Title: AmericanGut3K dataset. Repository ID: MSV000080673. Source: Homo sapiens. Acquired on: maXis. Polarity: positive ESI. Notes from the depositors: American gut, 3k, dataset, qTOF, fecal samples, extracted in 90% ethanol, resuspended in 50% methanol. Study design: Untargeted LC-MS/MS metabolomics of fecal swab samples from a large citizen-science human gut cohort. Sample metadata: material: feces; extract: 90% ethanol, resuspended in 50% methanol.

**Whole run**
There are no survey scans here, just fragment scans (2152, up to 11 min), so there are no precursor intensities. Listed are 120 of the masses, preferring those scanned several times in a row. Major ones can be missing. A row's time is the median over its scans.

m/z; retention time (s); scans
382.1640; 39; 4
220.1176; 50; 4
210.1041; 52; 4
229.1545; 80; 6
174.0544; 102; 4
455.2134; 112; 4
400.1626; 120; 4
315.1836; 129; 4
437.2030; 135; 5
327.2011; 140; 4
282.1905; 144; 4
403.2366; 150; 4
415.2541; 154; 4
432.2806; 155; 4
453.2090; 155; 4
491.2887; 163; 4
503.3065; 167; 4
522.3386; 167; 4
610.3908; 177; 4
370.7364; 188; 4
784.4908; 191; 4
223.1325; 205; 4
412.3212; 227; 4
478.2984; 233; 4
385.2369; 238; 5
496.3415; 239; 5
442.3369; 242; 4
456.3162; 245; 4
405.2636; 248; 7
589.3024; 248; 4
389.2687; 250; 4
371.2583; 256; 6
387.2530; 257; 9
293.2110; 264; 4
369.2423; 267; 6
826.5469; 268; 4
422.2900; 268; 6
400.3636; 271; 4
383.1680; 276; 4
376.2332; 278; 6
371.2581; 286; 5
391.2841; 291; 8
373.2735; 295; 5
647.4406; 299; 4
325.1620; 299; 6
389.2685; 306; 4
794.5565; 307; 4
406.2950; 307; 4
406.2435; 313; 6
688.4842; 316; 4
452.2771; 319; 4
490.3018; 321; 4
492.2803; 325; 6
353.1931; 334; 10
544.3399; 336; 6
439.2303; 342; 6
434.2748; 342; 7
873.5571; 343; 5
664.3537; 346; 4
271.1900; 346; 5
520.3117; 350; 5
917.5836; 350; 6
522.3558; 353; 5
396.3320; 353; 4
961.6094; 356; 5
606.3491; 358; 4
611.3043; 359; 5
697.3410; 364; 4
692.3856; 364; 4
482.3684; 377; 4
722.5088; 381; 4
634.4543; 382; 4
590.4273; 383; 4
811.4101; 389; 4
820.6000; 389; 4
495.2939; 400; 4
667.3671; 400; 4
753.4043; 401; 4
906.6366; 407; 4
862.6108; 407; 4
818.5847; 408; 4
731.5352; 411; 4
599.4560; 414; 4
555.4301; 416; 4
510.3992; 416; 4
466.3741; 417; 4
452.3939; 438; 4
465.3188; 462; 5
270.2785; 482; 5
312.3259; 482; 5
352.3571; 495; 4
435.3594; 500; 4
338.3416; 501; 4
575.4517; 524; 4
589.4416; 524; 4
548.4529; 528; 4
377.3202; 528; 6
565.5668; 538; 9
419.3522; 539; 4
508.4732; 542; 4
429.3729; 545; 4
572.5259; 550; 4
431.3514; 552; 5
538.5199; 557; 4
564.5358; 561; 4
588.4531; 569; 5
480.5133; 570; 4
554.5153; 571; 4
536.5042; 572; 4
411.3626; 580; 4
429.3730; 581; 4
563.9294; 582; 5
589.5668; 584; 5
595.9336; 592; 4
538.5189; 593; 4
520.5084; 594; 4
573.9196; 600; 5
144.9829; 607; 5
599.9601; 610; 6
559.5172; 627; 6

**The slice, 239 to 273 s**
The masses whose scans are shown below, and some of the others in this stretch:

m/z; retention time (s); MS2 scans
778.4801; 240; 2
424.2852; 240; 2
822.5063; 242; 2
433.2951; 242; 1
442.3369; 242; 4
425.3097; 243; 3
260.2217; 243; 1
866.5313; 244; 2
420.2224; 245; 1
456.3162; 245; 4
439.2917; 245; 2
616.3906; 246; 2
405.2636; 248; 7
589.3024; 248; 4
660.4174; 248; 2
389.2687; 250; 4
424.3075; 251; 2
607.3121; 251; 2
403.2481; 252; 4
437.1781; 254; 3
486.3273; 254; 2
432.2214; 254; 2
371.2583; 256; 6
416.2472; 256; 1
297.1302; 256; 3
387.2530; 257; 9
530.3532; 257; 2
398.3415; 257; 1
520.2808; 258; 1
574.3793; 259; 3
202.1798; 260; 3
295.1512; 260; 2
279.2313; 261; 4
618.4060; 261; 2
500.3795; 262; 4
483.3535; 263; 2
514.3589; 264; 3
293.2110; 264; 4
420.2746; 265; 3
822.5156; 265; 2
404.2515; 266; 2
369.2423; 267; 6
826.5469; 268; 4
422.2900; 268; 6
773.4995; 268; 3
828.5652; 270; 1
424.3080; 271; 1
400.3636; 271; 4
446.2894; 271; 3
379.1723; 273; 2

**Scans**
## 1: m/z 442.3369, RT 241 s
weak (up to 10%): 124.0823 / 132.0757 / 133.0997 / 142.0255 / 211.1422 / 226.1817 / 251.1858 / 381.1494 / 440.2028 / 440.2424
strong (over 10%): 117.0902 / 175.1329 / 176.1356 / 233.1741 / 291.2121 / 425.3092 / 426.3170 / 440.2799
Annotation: [M+NH4]+ of C21H44O8; a weak lead is PPG (7), CC(O)COC(C)COC(C)COC(C)COC(C)COC(C)COC(C)CO or something close to it. This scan alone may not settle the call. Confidence 0.59.
Fragment ions:
117.0902: C6H13O2+
175.1329: C9H19O3+
233.1741: C12H25O4+
251.1858: C12H27O5+
425.3092: C21H45O8+ loss of NH3
Possible structures for C21H44O8 [M+NH4]+ (probability):
PPG (7), CC(O)COC(C)COC(C)COC(C)COC(C)COC(C)COC(C)CO, p=0.38
CC(O)COCC(C)OCC(C)OCC(C)OCC(C)OCC(C)OCC(C)O, p=0.05
not listed, p=0.57

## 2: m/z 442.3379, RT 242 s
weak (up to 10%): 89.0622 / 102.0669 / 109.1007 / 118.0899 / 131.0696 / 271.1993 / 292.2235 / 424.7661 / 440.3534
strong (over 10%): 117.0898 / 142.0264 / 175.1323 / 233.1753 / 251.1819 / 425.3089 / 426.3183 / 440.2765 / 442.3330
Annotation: [M+NH4]+ of C21H44O8; a weak lead is PPG (7), CC(O)COC(C)COC(C)COC(C)COC(C)COC(C)COC(C)CO or something close to it. Confidence 0.55.
Fragment ions:
109.1007: C8H13+
117.0898: C6H13O2+
131.0696: C6H11O3+
142.0264: C6H6O4+•
175.1323: C9H19O3+
233.1753: C12H25O4+
425.3089: C21H45O8+ loss of NH3
442.3330: C21H48NO8+ (precursor)
Possible structures for C21H44O8 [M+NH4]+ (probability):
PPG (7), CC(O)COC(C)COC(C)COC(C)COC(C)COC(C)COC(C)CO, p=0.22
OCCCOCCCOCCCOCCCOCCCOCCCOCCCO, p=0.10
CC(O)COCC(C)OCC(C)OCC(C)OCC(C)OCC(C)OCC(C)O, p=0.05
not listed, p=0.63

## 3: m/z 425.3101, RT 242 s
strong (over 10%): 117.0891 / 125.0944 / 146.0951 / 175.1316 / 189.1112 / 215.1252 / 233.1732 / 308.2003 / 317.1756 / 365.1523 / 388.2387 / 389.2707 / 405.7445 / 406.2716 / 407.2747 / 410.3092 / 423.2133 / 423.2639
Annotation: Appears at about the same time as scan 1, and the two masses fit one molecule, C21H44O8, as [M+NH4]+ there and [M+H]+ here. That would make the ion C21H45O8+.

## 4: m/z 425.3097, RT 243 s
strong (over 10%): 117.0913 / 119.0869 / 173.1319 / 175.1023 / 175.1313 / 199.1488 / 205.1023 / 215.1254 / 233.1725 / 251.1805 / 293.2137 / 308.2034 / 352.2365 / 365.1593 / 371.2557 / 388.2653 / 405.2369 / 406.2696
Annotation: Appears at about the same time as scan 1, and together they fit one molecule, C21H44O8, as [M+NH4]+ there and [M+H]+ here. So this ion is probably C21H45O8+.

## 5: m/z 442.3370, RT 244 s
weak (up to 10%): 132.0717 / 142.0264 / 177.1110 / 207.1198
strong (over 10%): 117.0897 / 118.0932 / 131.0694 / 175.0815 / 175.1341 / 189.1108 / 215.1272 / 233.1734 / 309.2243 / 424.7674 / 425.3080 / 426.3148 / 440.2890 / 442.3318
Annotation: Best ion formula, uncertain: C21H48NO8+. Confidence 0.68.
Fragment ions:
131.0694: C6H11O3+
175.1341: C12H17N+•
189.1108: C9H17O4+
215.1272: C11H19O4+
233.1734: C12H25O4+
425.3080: C21H45O8+ loss of NH3
442.3318: C21H48NO8+ (precursor)

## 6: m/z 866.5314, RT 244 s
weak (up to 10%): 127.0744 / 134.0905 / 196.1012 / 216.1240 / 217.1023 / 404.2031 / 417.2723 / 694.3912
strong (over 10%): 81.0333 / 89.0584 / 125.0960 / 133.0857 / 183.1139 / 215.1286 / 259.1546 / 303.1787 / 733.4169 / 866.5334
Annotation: C39H80NO19+; most likely C39H76O19 as [M+NH4]+. No structure assigned. This scan alone may not settle the call. Confidence 0.89.
Fragment ions:
81.0333: C5H5O+
125.0960: C8H13O+
127.0744: C7H11O2+
133.0857: C6H13O3+
215.1286: C11H19O4+
259.1546: C13H23O5+
303.1787: C15H27O6+
404.2031: C19H32O9+•
733.4169: C33H65O17+
Possible structures for C39H76O19 [M+NH4]+ (probability):
O=C(O)CCCCCCCC(=O)OCCOCCOCCOCCOCCOCCOCCOCCOCCOCCOCCOCCOCCOCCOCCO (in silico), p=0.17
not listed, p=0.83

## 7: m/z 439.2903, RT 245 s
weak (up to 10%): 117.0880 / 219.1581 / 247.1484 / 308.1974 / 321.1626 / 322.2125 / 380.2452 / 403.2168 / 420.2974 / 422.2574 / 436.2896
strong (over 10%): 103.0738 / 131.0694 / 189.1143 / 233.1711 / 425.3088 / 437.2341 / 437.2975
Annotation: Best ion formula, uncertain: C21H43O9+. This ion alone may not settle the call. Confidence 0.82.
Fragment ions:
131.0694: C6H11O3+
219.1581: C11H23O4+

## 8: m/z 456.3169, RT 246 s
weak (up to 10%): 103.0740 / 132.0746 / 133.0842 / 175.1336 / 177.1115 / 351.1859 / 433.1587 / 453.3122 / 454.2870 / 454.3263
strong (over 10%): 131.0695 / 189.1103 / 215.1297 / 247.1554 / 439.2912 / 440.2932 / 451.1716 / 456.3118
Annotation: Best ion formula, uncertain: C21H46NO9+. This spectrum alone may not be enough to confirm it. Confidence 0.62.
Fragment ions:
131.0695: C6H11O3+
175.1336: C9H19O3+
215.1297: C14H17NO+•
247.1554: C15H21NO2+•
439.2912: C21H43O9+ loss of NH3
456.3118: C21H46NO9+ (precursor)
Possible structures for C21H42O9 [M+NH4]+ (probability):
CC(O)COC(C)COC(C)COC(C)COC(C)COC(C)COC(C)C(=O)O (in silico), p=0.10
not listed, p=0.90

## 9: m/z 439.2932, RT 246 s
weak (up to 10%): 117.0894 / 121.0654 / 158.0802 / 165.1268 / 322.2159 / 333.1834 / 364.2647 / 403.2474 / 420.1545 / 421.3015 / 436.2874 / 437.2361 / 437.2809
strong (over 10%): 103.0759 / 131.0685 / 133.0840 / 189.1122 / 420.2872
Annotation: Best ion formula, uncertain: C21H43O9+. This ion alone may not settle the call.

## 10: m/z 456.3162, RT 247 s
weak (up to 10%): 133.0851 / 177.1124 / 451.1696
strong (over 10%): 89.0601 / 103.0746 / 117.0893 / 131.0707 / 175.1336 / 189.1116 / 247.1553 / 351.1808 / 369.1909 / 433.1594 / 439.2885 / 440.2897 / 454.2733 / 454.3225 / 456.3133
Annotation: C21H46NO9+; most likely C21H42O9 as [M+NH4]+. No structure assigned. This scan alone may not settle the call. Confidence 0.79.
Fragment ions:
89.0601: C4H9O2+
103.0746: C5H11O2+
131.0707: C6H11O3+
133.0851: C6H13O3+
175.1336: C9H19O3+
189.1116: C9H17O4+
247.1553: C15H21NO2+•
439.2885: C21H43O9+ loss of NH3
456.3133: C21H46NO9+ (precursor)
Possible structures for C21H42O9 [M+NH4]+ (probability):
CC(O)COC(C)COC(C)COC(C)COC(C)COC(C)COC(C)C(=O)O (in silico), p=0.14
CC(O)COC(C)COC(C)COC(C)COC(C)COC(C)COCCC(=O)O, p=0.03
not listed, p=0.83

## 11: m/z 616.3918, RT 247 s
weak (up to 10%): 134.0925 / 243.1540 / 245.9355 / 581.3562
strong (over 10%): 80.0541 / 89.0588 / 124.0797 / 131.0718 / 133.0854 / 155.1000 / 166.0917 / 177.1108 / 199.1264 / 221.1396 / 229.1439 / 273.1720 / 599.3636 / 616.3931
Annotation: Best ion formula, uncertain: C28H58NO13+. Confidence 0.81.
Fragment ions:
89.0588: C4H9O2+
133.0854: C6H13O3+
221.1396: C13H19NO2+•
229.1439: C12H21O4+
273.1720: C17H23NO2+•
599.3636: C28H55O13+ loss of NH3
616.3931: C28H58NO13+ (precursor)

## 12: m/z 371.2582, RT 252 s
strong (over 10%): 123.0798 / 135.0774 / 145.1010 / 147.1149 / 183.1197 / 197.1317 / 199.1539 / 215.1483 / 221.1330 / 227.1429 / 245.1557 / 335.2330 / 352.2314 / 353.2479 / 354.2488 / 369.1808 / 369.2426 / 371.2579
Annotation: Composition C24H35O3+; not identified further.

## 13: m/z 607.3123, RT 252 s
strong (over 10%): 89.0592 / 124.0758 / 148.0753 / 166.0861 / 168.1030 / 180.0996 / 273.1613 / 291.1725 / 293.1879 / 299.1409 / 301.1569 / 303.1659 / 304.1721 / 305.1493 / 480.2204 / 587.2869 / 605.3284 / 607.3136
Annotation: Best ion formula, uncertain: C33H43N4O7+. This scan alone may not settle the call. Confidence 0.86.
Fragment ions:
124.0758: C7H10NO+
148.0753: C9H10NO+
166.0861: C9H12NO2+
301.1569: C22H21O+
303.1659: C12H23N4O5+
305.1493: C16H21N2O4+
607.3136: C33H43N4O7+ (precursor)

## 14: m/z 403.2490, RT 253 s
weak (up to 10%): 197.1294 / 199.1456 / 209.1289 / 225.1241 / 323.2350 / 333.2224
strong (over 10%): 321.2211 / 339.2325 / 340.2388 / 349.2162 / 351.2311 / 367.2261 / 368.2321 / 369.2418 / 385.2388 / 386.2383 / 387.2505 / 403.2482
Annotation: C24H35O5+; most likely C24H34O5 as [M+H]+. No structure assigned. Confidence 0.73. Likely class: Steroids and steroid derivatives.
Fragment ions:
321.2211: C23H29O+
323.2350: C23H31O+ loss of CH4O4
339.2325: C23H31O2+ loss of CH2O2 + H2O
349.2162: C24H29O2+ loss of 3 H2O
367.2261: C24H31O3+ loss of 2 H2O
385.2388: C24H33O4+ loss of H2O
403.2482: C24H35O5+ (precursor)
Possible structures for C24H34O5 [M+H]+ (probability):
Dehydrocholic acid, CC(CCC(=O)O)C1CCC2C3C(=O)CC4CC(=O)CCC4(C)C3CC(=O)C12C, p=0.09
CC(CCC(=O)O)C1CCC2C3CC(=O)C4CC(=O)CCC4(C)C3CC(=O)C12C, p=0.08
not listed, p=0.83

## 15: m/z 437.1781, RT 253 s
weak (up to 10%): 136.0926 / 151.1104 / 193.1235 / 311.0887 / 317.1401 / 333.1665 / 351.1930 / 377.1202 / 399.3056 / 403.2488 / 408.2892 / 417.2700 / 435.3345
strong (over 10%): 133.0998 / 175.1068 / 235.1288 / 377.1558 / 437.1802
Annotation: Composition C20H30NaO9+; not identified further.

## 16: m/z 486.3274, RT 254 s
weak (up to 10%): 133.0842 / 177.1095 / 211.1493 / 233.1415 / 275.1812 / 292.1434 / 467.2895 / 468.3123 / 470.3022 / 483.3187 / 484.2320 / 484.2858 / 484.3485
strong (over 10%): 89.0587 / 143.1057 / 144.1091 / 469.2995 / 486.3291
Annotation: Best ion formula, uncertain: C22H48NO10+. This ion alone may not settle the call. Confidence 0.76.
Fragment ions:
89.0587: C4H9O2+
143.1057: C8H15O2+
469.2995: C22H45O10+ loss of NH3
486.3291: C22H48NO10+ (precursor)

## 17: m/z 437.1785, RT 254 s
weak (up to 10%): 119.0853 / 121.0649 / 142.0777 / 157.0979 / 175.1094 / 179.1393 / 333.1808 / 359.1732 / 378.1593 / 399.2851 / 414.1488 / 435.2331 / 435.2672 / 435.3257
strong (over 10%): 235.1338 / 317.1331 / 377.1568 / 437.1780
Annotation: Best ion formula, uncertain: C20H30NaO9+. Confidence 0.84.
Fragment ions:
119.0853: C9H11+
121.0649: C8H9O+
142.0777: C11H10+•
175.1094: C10H16NaO+
179.1393: C10H20NaO+
235.1338: C14H19O3+
377.1568: C18H26NaO7+ loss of C2H4O2
437.1780: C20H30NaO9+ (precursor)

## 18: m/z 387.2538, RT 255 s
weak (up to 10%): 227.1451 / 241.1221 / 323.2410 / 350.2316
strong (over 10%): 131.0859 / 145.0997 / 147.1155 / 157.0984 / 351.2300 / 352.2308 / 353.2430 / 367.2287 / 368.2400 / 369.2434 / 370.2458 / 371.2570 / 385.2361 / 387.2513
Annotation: Composition C24H35O4+; not identified further.

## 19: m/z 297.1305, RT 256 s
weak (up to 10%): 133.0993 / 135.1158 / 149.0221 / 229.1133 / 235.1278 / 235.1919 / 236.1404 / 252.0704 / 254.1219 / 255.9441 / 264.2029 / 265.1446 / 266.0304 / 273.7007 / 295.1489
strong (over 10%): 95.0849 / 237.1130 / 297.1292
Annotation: Composition C13H22NaO6+; not identified further. This scan alone may not settle the call.

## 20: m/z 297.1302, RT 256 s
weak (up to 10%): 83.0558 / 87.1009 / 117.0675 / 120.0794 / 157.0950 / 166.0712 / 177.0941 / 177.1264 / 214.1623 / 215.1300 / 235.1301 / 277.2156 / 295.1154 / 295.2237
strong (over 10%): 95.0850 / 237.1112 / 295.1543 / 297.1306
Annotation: Precursor loses C6H12O6 to 117.0675. Low-mass fragments fit 95.0850 C7H11+.

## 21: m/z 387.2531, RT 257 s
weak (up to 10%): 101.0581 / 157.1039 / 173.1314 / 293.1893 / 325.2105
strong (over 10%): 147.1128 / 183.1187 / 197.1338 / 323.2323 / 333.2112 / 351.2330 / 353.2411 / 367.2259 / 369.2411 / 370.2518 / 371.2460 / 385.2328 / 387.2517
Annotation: Composition C24H35O4+; not identified further.

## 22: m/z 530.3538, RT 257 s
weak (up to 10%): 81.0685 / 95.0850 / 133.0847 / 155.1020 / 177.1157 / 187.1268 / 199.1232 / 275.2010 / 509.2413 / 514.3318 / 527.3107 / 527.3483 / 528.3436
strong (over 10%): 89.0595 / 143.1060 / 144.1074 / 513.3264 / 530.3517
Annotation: [M+NH4]+ of C24H48O11; best candidate, uncertain: CCCCCC(=O)OCCOCCOCCOCCOCCOCCOCCOCCOCCO. Confidence 0.68. Likely class: Fatty Acyls.
Fragment ions:
89.0595: C4H9O2+
95.0850: C7H11+
133.0847: C6H13O3+
143.1060: C8H15O2+
275.2010: C18H27O2+
513.3264: C24H49O11+ loss of NH3
530.3517: C24H52NO11+ (precursor)
Possible structures for C24H48O11 [M+NH4]+ (probability):
CCCCCC(=O)OCCOCCOCCOCCOCCOCCOCCOCCOCCO, p=0.68
not listed, p=0.32

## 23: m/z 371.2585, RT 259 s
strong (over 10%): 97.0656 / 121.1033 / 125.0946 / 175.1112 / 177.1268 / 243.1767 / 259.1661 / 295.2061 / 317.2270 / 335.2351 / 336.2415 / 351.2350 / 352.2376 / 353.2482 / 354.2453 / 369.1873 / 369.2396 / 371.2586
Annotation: Composition C24H35O3+; not identified further.

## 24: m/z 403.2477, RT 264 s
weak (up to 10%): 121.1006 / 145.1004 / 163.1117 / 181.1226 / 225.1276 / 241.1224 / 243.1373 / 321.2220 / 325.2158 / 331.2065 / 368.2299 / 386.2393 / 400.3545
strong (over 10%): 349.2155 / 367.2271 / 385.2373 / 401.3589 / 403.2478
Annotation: Composition C24H35O5+; not identified further. Confidence 0.99.
Fragment ions:
121.1006: C9H13+
145.1004: C11H13+
163.1117: C11H15O+
181.1226: C11H17O2+
225.1276: C16H17O+
241.1224: C16H17O2+
243.1373: C16H19O2+
321.2220: C23H29O+
325.2158: C22H29O2+ loss of C2H6O3
331.2065: C24H27O+
349.2155: C24H29O2+ loss of 3 H2O
367.2271: C24H31O3+ loss of 2 H2O
385.2373: C24H33O4+ loss of H2O
403.2478: C24H35O5+ (precursor)

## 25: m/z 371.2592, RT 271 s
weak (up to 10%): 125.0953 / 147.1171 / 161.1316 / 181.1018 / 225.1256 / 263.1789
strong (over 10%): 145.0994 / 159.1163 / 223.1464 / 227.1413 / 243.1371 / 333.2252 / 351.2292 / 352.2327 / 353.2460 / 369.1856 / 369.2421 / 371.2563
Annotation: Best ion formula, uncertain: C24H35O3+. This scan alone may not settle the call.

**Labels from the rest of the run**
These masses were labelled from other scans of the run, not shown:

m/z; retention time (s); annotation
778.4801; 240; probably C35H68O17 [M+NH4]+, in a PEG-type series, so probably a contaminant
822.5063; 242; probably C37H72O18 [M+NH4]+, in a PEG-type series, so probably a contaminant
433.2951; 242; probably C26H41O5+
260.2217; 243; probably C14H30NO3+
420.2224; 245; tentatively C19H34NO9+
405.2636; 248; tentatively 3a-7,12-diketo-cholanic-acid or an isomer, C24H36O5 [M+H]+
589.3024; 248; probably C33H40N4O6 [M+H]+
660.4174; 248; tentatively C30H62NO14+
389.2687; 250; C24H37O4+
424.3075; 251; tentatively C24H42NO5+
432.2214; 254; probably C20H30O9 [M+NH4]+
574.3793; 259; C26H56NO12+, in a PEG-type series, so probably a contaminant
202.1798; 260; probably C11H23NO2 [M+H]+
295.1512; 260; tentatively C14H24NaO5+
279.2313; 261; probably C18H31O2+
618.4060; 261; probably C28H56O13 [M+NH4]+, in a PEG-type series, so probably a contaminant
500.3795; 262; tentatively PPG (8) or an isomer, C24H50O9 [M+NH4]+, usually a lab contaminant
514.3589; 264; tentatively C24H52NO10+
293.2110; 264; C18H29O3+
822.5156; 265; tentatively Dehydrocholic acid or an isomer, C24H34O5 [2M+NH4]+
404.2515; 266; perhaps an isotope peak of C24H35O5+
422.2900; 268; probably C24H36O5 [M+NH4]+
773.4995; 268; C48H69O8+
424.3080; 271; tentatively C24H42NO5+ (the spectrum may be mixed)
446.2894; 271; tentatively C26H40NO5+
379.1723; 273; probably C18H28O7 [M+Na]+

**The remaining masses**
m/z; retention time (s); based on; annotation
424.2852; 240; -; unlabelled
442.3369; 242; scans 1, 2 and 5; tentatively PPG (7) or an isomer, C21H44O8 [M+NH4]+, usually a lab contaminant
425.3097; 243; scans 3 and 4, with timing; probably [M+H]+ of the molecule that gives 442.3369 (tentatively PPG (7) or an isomer), usually a lab contaminant
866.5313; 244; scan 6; probably C39H76O19 [M+NH4]+, in a PEG-type series, so probably a contaminant
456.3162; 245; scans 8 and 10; probably C21H42O9 [M+NH4]+
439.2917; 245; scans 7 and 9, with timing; probably [M+H]+ of the molecule that gives 456.3162 (C21H42O9)
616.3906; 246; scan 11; tentatively C28H58NO13+
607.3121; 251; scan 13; tentatively C33H43N4O7+
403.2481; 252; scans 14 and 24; probably C24H34O5 [M+H]+
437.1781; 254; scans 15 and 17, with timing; probably [M+Na]+ of the molecule that gives 432.2214 (C20H30O9)
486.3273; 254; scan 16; tentatively C22H48NO10+, in a PEG-type series, so probably a contaminant
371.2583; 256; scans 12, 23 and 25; probably C24H35O3+
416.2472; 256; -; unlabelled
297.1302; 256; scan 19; probably C13H22NaO6+
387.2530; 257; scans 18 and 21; probably C24H35O4+
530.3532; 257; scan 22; tentatively CCCCCC(=O)OCCOCCOCCOCCOCCOCCOCCOCCOCCO, C24H48O11 [M+NH4]+, usually a lab contaminant
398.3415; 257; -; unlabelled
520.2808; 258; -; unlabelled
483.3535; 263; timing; probably [M+H]+ of the molecule that gives 500.3795 (tentatively PPG (8) or an isomer), usually a lab contaminant
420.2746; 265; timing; probably [M+NH4]+ of the molecule that gives 822.5156 (tentatively Dehydrocholic acid or an isomer)
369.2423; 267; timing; probably [M+H-2H2O]+ of the molecule that gives 422.2900 (C24H36O5)
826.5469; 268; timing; probably [2M+NH4]+ of the molecule that gives 422.2900 (C24H36O5)
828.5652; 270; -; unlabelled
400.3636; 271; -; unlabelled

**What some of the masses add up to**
- At 242 s, 2 masses probably come from one molecule, tentatively PPG (7) or an isomer (C21H44O8), usually a lab contaminant: 442.3369 [M+NH4]+ and 425.3097 [M+H]+.
- At 245 s, 2 masses probably come from one molecule, C21H42O9: 456.3162 [M+NH4]+ and 439.2917 [M+H]+.
- At 254 s, 2 masses probably come from one molecule, C20H30O9: 432.2214 [M+NH4]+ and 437.1781 [M+Na]+.
- At 262 s, 2 masses probably come from one molecule, tentatively PPG (8) or an isomer (C24H50O9), usually a lab contaminant: 500.3795 [M+NH4]+ and 483.3535 [M+H]+.
- At 265 s, 2 masses probably come from one molecule, tentatively Dehydrocholic acid or an isomer (C24H34O5): 822.5156 [2M+NH4]+ and 420.2746 [M+NH4]+.
- At 268 s, 3 masses probably come from one molecule, C24H36O5: 422.2900 [M+NH4]+, 369.2423 [M+H-2H2O]+ and 826.5469 [2M+NH4]+.